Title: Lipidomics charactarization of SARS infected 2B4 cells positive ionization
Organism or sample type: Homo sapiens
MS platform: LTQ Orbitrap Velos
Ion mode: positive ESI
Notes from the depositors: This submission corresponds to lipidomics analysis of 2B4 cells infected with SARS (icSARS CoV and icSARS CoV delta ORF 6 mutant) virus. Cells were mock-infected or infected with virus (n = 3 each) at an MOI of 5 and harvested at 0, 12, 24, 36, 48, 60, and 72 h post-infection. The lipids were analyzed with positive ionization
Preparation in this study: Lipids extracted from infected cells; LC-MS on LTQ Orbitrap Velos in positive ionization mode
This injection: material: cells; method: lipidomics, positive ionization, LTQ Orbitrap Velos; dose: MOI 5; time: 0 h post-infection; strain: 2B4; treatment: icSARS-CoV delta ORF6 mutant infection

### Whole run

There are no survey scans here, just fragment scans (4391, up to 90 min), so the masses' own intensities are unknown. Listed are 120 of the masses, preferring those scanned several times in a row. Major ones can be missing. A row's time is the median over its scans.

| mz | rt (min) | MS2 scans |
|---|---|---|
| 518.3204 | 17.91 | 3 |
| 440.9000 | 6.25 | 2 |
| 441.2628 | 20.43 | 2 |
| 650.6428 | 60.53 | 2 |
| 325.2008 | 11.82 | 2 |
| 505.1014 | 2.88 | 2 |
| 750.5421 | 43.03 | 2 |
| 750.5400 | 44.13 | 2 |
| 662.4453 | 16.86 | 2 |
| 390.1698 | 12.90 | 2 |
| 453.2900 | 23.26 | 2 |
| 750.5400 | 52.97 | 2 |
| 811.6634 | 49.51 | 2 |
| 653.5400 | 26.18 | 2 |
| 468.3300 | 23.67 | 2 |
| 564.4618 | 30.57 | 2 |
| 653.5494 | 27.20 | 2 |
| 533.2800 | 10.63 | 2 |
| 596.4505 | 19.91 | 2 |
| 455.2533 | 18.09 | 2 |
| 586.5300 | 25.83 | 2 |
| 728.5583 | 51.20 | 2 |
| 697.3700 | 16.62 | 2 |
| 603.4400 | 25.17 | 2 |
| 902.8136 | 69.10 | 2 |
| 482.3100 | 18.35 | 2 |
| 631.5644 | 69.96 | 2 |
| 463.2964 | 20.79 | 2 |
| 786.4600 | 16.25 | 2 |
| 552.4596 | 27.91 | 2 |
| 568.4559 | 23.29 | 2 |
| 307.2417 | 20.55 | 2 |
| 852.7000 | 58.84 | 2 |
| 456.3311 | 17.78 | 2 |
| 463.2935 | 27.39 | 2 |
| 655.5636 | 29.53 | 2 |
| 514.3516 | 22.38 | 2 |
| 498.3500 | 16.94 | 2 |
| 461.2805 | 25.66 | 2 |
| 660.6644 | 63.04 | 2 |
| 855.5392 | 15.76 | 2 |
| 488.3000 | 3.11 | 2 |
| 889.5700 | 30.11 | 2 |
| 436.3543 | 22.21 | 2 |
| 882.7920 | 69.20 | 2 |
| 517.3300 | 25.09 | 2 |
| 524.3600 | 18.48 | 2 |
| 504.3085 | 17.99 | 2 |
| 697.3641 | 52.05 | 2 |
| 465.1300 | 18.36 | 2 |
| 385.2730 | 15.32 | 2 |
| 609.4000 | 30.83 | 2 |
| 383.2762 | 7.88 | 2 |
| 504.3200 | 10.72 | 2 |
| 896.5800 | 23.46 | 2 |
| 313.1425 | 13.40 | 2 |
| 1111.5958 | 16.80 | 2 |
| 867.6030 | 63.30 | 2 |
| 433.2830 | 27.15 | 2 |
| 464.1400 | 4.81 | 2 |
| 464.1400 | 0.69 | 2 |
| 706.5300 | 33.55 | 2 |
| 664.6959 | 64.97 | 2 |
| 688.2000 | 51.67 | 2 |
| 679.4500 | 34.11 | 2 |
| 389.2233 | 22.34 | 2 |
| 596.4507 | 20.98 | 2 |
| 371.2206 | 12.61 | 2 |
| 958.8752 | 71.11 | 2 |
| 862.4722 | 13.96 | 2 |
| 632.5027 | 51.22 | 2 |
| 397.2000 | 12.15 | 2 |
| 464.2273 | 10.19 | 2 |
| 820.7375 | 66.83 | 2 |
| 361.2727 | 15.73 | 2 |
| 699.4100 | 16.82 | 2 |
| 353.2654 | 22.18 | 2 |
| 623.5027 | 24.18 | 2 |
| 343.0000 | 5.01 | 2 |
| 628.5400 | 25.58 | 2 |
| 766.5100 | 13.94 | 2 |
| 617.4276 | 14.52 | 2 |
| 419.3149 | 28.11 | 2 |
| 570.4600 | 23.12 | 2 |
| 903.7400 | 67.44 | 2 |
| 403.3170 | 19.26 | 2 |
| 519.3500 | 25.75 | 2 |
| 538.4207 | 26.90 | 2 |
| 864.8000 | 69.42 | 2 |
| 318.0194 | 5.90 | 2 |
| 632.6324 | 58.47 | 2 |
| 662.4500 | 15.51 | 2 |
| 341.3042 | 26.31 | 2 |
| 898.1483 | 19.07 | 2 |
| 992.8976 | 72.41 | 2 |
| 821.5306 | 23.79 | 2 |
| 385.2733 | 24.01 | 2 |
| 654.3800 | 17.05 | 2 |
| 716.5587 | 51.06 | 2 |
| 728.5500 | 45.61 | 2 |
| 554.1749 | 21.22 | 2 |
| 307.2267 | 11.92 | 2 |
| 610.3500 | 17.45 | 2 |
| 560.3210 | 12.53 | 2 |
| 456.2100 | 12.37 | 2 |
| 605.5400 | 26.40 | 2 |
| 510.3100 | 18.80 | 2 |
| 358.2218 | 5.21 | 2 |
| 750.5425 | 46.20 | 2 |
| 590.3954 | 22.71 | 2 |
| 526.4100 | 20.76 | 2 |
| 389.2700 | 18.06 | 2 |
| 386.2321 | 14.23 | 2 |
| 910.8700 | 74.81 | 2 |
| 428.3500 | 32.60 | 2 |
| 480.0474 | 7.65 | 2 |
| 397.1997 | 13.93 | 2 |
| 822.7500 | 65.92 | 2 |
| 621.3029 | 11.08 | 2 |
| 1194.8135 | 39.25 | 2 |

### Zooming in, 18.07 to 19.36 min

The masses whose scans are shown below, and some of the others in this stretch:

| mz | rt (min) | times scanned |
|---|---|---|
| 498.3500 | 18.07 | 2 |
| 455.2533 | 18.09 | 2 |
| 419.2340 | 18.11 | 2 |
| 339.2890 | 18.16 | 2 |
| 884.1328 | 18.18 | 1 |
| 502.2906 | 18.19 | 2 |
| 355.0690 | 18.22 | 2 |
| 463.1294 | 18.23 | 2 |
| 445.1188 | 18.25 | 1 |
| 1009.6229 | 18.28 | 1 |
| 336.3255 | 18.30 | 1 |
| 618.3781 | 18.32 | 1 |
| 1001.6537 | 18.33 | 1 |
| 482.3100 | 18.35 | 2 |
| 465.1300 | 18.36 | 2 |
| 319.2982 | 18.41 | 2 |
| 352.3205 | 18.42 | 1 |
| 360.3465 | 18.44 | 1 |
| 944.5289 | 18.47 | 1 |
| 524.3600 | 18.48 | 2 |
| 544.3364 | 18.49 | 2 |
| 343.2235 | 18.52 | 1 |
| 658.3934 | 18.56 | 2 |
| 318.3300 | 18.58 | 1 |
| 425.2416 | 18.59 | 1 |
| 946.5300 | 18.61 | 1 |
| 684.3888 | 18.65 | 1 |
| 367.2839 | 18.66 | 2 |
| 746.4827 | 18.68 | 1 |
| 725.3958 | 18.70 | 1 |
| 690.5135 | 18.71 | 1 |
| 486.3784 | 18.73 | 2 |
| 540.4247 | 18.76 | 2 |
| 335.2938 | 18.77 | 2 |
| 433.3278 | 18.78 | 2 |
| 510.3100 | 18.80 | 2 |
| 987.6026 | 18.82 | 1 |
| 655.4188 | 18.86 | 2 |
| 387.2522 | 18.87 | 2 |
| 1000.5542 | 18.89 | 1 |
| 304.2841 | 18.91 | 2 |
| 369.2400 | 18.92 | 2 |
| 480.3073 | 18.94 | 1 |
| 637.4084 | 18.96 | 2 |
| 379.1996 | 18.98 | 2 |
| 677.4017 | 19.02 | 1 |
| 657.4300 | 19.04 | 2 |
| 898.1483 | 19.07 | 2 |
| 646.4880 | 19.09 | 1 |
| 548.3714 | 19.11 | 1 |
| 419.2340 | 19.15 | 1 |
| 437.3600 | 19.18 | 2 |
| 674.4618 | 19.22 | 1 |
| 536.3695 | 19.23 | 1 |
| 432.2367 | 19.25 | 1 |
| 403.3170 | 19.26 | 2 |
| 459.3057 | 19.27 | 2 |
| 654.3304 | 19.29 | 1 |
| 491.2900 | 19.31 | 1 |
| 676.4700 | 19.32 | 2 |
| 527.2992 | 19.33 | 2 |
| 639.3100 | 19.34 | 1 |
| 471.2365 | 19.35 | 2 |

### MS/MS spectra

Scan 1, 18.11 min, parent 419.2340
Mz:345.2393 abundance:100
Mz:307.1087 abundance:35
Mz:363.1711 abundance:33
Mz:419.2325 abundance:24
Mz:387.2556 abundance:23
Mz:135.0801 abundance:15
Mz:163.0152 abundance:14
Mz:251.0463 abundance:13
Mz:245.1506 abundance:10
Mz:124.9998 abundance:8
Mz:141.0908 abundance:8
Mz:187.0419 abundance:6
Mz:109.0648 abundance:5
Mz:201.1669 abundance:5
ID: Tentative composition C24H36O4P+. Possibly formed in the source.

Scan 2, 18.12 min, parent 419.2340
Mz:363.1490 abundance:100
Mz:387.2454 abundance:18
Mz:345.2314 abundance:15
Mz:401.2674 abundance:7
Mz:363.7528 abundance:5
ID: Tentative composition C24H36O4P+. Possibly formed in the source. Some main peaks are unassigned, so the spectrum may be mixed.

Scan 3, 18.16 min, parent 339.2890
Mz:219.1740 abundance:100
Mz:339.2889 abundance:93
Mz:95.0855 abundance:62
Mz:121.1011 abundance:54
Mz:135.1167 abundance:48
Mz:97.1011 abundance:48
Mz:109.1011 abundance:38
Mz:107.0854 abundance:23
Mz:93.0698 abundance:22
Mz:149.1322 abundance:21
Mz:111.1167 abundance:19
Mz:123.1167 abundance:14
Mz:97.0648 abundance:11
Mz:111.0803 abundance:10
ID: Composition C21H39O3+; not identified further. Confidence 1.00.
Peaks: 339.2889 C21H39O3+ (precursor); 149.1322 C11H17+; 135.1167 C10H15+; 123.1167 C9H15+; 121.1011 C9H13+; 111.1167 C8H15+; 111.0803 C7H11O+; 109.1011 C8H13+; 107.0854 C8H11+; 97.1011 C7H13+; 97.0648 C6H9O+; 95.0855 C7H11+; 93.0698 C7H9+

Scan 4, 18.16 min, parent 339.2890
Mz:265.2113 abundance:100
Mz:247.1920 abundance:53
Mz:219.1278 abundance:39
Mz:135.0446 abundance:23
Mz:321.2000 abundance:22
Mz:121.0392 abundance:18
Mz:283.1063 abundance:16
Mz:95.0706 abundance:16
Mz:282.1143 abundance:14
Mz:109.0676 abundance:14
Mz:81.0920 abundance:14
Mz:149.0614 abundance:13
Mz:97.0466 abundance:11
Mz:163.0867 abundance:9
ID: Composition C21H39O3+; not identified further. A better scan would help confirm this. Some main peaks are unassigned, so the spectrum may be mixed.

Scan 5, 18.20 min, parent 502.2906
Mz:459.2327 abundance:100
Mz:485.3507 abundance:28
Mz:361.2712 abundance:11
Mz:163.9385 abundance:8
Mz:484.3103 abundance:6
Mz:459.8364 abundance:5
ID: Composition C23H46NNaO7P+; not identified further. A better scan would help confirm this.

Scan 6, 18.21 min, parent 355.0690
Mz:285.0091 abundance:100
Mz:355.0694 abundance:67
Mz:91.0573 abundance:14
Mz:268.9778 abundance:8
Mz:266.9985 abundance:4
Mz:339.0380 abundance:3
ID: Likely siloxane background ion. Confidence 0.95.

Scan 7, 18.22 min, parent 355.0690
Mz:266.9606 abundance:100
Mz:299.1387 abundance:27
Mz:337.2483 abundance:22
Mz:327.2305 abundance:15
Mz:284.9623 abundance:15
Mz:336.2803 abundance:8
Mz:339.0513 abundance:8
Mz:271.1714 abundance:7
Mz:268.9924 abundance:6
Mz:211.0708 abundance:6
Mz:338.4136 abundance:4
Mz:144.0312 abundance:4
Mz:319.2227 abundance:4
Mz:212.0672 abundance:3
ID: Likely siloxane background ion. A better scan would help confirm this. Confidence 0.93.

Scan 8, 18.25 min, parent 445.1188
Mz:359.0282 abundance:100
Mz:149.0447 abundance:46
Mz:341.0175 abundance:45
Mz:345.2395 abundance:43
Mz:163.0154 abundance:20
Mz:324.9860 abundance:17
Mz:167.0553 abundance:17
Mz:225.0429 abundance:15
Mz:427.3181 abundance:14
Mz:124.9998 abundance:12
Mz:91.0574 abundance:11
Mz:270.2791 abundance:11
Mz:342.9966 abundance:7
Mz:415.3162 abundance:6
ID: Likely siloxane background ion. Confidence 0.95.

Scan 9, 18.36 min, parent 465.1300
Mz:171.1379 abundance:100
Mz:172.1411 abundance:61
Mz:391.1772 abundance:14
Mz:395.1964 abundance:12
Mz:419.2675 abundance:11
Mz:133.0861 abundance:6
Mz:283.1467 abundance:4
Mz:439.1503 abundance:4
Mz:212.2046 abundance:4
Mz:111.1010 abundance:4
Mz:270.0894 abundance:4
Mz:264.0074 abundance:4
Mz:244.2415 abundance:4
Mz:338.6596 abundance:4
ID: Fragments with one fitting formula: 171.1379 C10H19O2+, 133.0861 C6H13O3+. No formula scored well. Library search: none.

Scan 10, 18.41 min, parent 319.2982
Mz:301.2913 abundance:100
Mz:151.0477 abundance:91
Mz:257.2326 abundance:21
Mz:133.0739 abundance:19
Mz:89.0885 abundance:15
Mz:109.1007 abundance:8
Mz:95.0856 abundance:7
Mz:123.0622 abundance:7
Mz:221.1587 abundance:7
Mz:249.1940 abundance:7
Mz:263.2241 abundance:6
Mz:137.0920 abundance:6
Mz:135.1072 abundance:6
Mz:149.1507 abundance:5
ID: Tentative composition C22H39O+. A better scan would help confirm this. Some main peaks are unassigned, so the spectrum may be mixed.

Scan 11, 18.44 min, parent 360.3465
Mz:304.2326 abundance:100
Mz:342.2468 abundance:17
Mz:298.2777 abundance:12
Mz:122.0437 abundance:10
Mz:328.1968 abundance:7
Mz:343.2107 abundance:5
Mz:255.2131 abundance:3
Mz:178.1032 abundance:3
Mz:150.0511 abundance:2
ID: Tentative composition C21H46NO3+. A better scan would help confirm this. Some main peaks are unassigned, so the spectrum may be mixed.

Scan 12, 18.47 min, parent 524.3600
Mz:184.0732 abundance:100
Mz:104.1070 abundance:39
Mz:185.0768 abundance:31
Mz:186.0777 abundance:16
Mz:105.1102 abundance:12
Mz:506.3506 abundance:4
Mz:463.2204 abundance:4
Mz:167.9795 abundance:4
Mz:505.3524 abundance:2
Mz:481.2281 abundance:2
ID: Composition C26H53NO7P+; not identified further. What was isolated is the M+2 isotope of that ion. Confidence 0.93.

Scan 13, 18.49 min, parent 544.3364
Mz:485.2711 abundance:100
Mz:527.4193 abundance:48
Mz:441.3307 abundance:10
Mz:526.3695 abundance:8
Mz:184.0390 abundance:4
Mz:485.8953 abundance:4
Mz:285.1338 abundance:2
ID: Tentative composition C26H52NNaO7P+. Some main peaks are unassigned, so the spectrum may be mixed.

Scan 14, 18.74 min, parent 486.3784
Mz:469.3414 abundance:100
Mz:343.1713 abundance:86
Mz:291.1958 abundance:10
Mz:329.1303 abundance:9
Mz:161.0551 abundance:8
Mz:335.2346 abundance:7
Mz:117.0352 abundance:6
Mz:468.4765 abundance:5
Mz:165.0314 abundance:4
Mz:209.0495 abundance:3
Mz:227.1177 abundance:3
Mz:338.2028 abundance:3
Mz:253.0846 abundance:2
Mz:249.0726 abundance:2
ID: Tentative composition C27H52NO6+. A better scan would help confirm this.

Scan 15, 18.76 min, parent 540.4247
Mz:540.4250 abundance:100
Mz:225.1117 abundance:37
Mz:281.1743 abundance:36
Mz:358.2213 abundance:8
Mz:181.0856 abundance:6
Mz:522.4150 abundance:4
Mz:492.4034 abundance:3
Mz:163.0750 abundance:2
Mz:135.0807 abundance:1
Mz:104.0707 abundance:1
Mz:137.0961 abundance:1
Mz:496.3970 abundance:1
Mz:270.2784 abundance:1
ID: Composition C31H58NO6+; not identified further. Confidence 0.95. Class: Fatty Acyls.
Peaks: 540.4250 C31H58NO6+ (precursor); 522.4150 C31H56NO5+ (H2O lost); 492.4034 C30H54NO4+ (CH4O2 lost); 358.2213 C18H32NO6+; 281.1743 C16H25O4+; 225.1117 C12H17O4+; 181.0856 C10H13O3+; 163.0750 C10H11O2+

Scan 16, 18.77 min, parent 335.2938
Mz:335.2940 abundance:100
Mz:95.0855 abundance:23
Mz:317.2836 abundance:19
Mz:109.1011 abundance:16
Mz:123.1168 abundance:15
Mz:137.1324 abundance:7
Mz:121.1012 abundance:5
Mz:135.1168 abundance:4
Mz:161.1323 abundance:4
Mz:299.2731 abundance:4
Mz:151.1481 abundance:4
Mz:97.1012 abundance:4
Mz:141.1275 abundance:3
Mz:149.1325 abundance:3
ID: Ion C22H39O2+, likely [M+H]+ of C22H38O2; structure open. Confidence 0.85. Class: Fatty Acyls.
Peaks: 335.2940 C22H39O2+ (precursor); 317.2836 C22H37O+ (H2O lost); 299.2731 C22H35+ (2 H2O lost); 161.1323 C12H17+; 151.1481 C11H19+; 149.1325 C11H17+; 141.1275 C9H17O+; 137.1324 C10H17+; 135.1168 C10H15+; 123.1168 C9H15+; 121.1012 C9H13+; 109.1011 C8H13+; 97.1012 C7H13+; 95.0855 C7H11+

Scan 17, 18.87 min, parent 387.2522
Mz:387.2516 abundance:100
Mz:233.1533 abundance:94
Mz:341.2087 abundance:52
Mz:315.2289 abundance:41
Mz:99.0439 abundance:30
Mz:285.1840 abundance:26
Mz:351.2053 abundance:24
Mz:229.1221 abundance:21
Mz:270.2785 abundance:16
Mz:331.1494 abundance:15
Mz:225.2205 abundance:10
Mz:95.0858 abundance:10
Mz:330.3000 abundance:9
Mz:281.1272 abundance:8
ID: Tentative composition C24H35O4+. Confidence 0.75.
Peaks: 387.2516 C24H35O4+ (precursor); 285.1840 C19H25O2+; 233.1533 C15H21O2+; 229.1221 C15H17O2+; 225.2205 C15H29O+; 99.0439 C5H7O2+; 95.0858 C7H11+

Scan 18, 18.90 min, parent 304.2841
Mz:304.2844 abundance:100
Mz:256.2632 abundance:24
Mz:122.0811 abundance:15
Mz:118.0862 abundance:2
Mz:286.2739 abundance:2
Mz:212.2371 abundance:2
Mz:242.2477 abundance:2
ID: Tentatively N,N-bis(2-hydroxyethyl)tridecan-1-amine oxide, CCCCCCCCCCCCC[N+]([O-])(CCO)CCO or a related isomer (C17H37NO3, [M+H]+). Confidence 0.52. Class: Organonitrogen compounds.
Candidates for C17H37NO3 [M+H]+, with the chance of each: N,N-bis(2-hydroxyethyl)tridecan-1-amine oxide, CCCCCCCCCCCCC[N+]([O-])(CCO)CCO: 0.39; something else: 0.61
Peaks: 304.2844 C17H38NO3+ (precursor); 286.2739 C17H36NO2+ (H2O lost); 256.2632 C16H34NO+ (CH4O2 lost); 242.2477 C15H32NO+ (C2H6O2 lost); 212.2371 C14H30N+ (C3H8O3 lost); 122.0811 C4H12NO3+; 118.0862 C5H12NO2+

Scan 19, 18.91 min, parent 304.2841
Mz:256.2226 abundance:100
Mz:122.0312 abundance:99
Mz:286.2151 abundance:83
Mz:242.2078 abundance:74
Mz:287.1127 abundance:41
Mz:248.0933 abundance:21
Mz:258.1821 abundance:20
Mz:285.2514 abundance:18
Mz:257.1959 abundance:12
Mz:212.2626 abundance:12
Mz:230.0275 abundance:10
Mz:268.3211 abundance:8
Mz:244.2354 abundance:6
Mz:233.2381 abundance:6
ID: Tentative composition C17H38NO3+. A better scan would help confirm this. Some main peaks are unassigned, so the spectrum may be mixed.

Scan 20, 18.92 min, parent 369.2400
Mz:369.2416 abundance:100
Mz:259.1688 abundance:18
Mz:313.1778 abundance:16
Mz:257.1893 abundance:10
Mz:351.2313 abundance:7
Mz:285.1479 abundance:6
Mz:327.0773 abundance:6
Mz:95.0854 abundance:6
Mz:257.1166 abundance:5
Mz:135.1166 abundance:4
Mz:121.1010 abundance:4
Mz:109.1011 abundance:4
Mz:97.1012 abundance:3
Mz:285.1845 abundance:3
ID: Composition C24H33O3+; not identified further. Confidence 0.95.
Peaks: 369.2416 C24H33O3+ (precursor); 351.2313 C24H31O2+ (H2O lost); 285.1845 C19H25O2+ (C5H8O lost); 285.1479 C18H21O3+ (C6H12 lost); 259.1688 C17H23O2+; 257.1893 C18H25O+; 257.1166 C16H17O3+; 135.1166 C10H15+; 121.1010 C9H13+; 109.1011 C8H13+; 97.1012 C7H13+; 95.0854 C7H11+

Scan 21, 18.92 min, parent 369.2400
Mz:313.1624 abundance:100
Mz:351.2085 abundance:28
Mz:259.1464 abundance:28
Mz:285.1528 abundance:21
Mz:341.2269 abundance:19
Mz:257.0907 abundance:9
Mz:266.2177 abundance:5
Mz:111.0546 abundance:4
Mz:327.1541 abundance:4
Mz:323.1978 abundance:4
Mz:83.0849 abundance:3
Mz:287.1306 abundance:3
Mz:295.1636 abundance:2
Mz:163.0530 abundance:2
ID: Composition C24H33O3+; not identified further. A better scan would help confirm this. Some main peaks are unassigned, so the spectrum may be mixed.

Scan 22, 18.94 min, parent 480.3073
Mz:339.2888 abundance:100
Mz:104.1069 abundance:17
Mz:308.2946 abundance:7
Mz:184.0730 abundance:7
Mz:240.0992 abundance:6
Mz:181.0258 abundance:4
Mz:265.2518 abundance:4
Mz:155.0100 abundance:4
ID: Composition C23H47NO7P+; not identified further. Confidence 1.00.
Peaks: 339.2888 C21H39O3+; 308.2946 C20H38NO+; 240.0992 C8H19NO5P+; 184.0730 C5H15NO4P+; 181.0258 C5H10O5P+; 104.1069 C5H14NO+

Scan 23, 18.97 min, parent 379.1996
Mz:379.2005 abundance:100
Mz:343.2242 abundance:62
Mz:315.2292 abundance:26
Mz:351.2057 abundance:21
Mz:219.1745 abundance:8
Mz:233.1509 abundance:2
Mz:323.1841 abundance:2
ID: Tentative composition C20H33ClNaO3+. Confidence 0.57.
Peaks: 379.2005 C20H33ClNaO3+ (precursor); 351.2057 C19H33ClNaO2+ (CO lost); 343.2242 C20H32NaO3+ (HCl lost); 315.2292 C19H32NaO2+ (CHClO lost); 219.1745 C15H23O+

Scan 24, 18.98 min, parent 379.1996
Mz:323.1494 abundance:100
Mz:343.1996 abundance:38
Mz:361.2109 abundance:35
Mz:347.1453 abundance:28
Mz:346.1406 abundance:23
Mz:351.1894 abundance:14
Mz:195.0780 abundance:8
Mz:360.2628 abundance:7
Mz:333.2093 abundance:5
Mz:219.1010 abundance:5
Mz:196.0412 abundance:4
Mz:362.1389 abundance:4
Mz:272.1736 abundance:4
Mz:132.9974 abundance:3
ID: Tentative composition C20H33ClNaO3+. Another ion of the same compound would help confirm this. Some main peaks are unassigned, so the spectrum may be mixed.

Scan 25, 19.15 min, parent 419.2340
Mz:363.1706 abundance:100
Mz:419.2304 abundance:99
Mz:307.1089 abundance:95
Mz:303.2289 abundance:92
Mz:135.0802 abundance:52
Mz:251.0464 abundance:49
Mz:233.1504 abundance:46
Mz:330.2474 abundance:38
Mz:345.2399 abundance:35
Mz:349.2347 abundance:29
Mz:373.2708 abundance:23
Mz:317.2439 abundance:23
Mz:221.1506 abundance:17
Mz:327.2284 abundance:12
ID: Neutral losses: C4H8 to 363.1706. No formula scored well. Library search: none.

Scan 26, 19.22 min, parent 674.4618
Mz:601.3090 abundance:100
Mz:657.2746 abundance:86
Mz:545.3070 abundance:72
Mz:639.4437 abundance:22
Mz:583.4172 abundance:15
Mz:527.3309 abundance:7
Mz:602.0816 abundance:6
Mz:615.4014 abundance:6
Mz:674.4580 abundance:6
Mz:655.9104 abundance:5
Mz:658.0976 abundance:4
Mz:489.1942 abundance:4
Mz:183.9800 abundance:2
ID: Tentative composition C39H64NO8+. A better scan would help confirm this. Some main peaks are unassigned, so the spectrum may be mixed.

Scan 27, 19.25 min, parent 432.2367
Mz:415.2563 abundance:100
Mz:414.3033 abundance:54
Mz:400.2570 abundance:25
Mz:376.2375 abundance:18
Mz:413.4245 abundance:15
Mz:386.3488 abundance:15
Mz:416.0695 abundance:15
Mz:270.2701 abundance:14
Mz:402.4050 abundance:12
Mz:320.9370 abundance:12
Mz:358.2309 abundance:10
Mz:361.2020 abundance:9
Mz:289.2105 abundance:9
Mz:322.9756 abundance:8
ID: Tentative composition C24H34NO6+. A better scan would help confirm this. Some main peaks are unassigned, so the spectrum may be mixed.

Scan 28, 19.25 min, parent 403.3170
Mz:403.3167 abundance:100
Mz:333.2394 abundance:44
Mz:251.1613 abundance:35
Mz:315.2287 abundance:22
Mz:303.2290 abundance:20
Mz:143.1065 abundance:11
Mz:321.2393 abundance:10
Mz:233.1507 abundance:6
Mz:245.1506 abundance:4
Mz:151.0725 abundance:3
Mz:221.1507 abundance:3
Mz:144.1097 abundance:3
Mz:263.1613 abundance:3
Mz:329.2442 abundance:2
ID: Fragments with one fitting formula: 143.1065 C8H15O2+. Ranked ion formulas (unconfirmed): C24H44NaO3+ 0.09. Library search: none.

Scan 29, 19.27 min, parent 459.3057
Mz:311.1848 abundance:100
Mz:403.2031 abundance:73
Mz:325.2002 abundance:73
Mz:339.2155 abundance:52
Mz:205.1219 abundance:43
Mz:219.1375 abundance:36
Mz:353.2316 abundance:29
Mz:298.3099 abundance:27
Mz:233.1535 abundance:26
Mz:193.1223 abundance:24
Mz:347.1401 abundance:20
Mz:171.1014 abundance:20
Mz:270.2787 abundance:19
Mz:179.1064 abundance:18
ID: No formula scored well. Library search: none.

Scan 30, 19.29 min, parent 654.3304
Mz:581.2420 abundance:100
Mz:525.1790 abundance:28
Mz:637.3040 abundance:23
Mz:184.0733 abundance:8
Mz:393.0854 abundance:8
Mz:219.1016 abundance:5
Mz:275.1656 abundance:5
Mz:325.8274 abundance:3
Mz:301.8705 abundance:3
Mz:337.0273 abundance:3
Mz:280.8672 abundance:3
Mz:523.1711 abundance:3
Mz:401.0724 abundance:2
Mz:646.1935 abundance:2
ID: Tentative composition C33H54NO8P2+. Confidence 0.58.
Candidates for C33H50O8P2 [M+NH4]+, with the chance of each: CC(C)(C)c1ccc(OP2(=O)OCC3(CO2)COP(=O)(Oc2ccc(C(C)(C)C)cc2C(C)(C)C)OC3)c(C(C)(C)C)c1: 0.33; something else: 0.67
Peaks: 637.3040 C33H51O8P2+ (NH3 lost); 581.2420 C29H43O8P2+ (C4H11N lost); 525.1790 C25H35O8P2+; 393.0854 C15H23O8P2+; 219.1016 C13H15O3+; 184.0733 C5H15NO4P+

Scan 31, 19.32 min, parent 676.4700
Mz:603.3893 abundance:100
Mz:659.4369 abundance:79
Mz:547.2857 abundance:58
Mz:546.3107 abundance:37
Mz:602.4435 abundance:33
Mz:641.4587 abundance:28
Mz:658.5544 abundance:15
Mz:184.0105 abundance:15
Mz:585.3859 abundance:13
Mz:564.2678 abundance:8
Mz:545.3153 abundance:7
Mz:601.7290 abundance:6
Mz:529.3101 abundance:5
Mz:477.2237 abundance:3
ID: Tentative composition C39H64NO8+. What was isolated is the M+2 isotope of that ion. Confidence 0.55.

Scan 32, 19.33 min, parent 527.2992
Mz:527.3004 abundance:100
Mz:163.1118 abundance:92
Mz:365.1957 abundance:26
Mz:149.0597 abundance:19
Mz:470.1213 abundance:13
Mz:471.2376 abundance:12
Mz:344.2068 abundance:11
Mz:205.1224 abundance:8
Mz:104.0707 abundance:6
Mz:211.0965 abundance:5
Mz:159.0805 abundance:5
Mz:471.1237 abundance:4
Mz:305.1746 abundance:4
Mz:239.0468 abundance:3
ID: Ion C31H43O7+, likely [M+H]+ of C31H42O7; structure open. Confidence 0.84.
Candidates, with the chance of each: CC(C)(C)c1cc(CCC(=O)OCC2(COC(=O)CCc3ccc(O)c(C(C)(C)C)c3)COC2)ccc1O as [M+H]+ (in silico): 0.17; CC(C)(C)c1cc(CCC(=O)OCC(CO)(CO)COC(=O)CCc2ccc(O)c(C(C)(C)C)c2)ccc1O as [M+H-H2O]+: 0.10; something else: 0.73
Peaks: 527.3004 C31H43O7+ (precursor); 471.2376 C27H35O7+ (C4H8 lost); 365.1957 C20H29O6+; 305.1746 C18H25O4+; 211.0965 C11H15O4+; 205.1224 C13H17O2+; 163.1118 C11H15O+; 159.0805 C11H11O+; 149.0597 C9H9O2+

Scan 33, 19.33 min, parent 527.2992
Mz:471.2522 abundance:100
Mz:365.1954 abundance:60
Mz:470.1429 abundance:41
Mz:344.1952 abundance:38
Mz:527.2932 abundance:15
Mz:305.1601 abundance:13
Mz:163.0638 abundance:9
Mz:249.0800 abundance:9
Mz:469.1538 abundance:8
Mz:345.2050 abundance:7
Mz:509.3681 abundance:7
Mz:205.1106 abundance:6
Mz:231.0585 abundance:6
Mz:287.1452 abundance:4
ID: Tentative composition C31H43O7+. A better scan would help confirm this.

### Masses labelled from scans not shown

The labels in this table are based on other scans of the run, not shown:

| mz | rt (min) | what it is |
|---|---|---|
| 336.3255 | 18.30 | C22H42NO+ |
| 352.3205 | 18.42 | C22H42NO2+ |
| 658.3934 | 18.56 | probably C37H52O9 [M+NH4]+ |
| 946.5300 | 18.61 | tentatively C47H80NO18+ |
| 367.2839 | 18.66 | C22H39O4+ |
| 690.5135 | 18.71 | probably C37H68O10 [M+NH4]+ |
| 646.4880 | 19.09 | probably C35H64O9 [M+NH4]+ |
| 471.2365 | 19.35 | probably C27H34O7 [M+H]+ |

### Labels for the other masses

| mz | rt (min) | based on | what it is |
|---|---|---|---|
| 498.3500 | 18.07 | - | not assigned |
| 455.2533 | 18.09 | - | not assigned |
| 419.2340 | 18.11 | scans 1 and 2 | tentatively C24H36O4P+ |
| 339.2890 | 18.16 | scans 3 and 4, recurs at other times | C21H39O3+ (perhaps background, or a peak's tail) |
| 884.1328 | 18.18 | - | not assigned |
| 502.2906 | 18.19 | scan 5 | probably C23H46NNaO7P+ |
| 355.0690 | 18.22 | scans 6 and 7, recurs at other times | probably a siloxane background ion (perhaps background, or a peak's tail) |
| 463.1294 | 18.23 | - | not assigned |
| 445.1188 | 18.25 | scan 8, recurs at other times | probably a siloxane background ion (perhaps background, or a peak's tail) |
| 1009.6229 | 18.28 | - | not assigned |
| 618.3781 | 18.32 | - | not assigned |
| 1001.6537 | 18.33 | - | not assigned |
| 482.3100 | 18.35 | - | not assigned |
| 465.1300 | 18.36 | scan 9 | not assigned |
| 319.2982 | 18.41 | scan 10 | tentatively C22H39O+ (the spectrum may be mixed) |
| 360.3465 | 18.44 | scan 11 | tentatively C21H46NO3+ (the spectrum may be mixed) |
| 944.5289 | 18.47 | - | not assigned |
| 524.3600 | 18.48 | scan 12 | perhaps an isotope peak of C26H53NO7P+ |
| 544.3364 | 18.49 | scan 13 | tentatively C26H52NNaO7P+ (the spectrum may be mixed) |
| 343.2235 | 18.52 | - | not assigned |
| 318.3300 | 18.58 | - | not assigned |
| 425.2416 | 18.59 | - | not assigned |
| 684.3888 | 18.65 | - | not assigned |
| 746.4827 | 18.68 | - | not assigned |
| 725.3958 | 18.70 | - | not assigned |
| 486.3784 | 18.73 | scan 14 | tentatively C27H52NO6+ |
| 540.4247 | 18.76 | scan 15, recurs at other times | C31H58NO6+ (perhaps background, or a peak's tail) |
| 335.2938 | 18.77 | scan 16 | probably C22H38O2 [M+H]+ |
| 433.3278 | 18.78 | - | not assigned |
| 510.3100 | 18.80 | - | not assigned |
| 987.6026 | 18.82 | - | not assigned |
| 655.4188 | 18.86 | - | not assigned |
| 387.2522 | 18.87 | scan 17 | tentatively C24H35O4+ |
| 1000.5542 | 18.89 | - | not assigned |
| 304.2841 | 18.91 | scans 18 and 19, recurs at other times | tentatively N,N-bis(2-hydroxyethyl)tridecan-1-amine oxide or an isomer, C17H37NO3 [M+H]+, usually a lab contaminant (perhaps background, or a peak's tail) |
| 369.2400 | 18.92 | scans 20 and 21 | C24H33O3+ |
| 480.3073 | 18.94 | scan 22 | C23H47NO7P+ |
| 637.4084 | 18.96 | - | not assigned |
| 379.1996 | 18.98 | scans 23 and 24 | tentatively C20H33ClNaO3+ |
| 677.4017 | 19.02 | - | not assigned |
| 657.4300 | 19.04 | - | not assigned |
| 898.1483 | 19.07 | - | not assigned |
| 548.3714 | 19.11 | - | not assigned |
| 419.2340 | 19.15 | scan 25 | not assigned |
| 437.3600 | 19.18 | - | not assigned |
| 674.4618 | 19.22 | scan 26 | tentatively C39H64NO8+ (the spectrum may be mixed) |
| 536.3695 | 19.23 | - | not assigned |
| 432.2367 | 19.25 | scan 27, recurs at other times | tentatively C24H34NO6+ (the spectrum may be mixed) (perhaps background, or a peak's tail) |
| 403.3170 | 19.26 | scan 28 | not assigned |
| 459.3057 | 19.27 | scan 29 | not assigned |
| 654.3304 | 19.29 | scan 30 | tentatively C33H54NO8P2+ |
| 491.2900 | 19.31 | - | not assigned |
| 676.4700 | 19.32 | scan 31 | perhaps an isotope peak of C39H64NO8+ |
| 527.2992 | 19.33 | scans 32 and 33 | probably C31H42O7 [M+H]+ |
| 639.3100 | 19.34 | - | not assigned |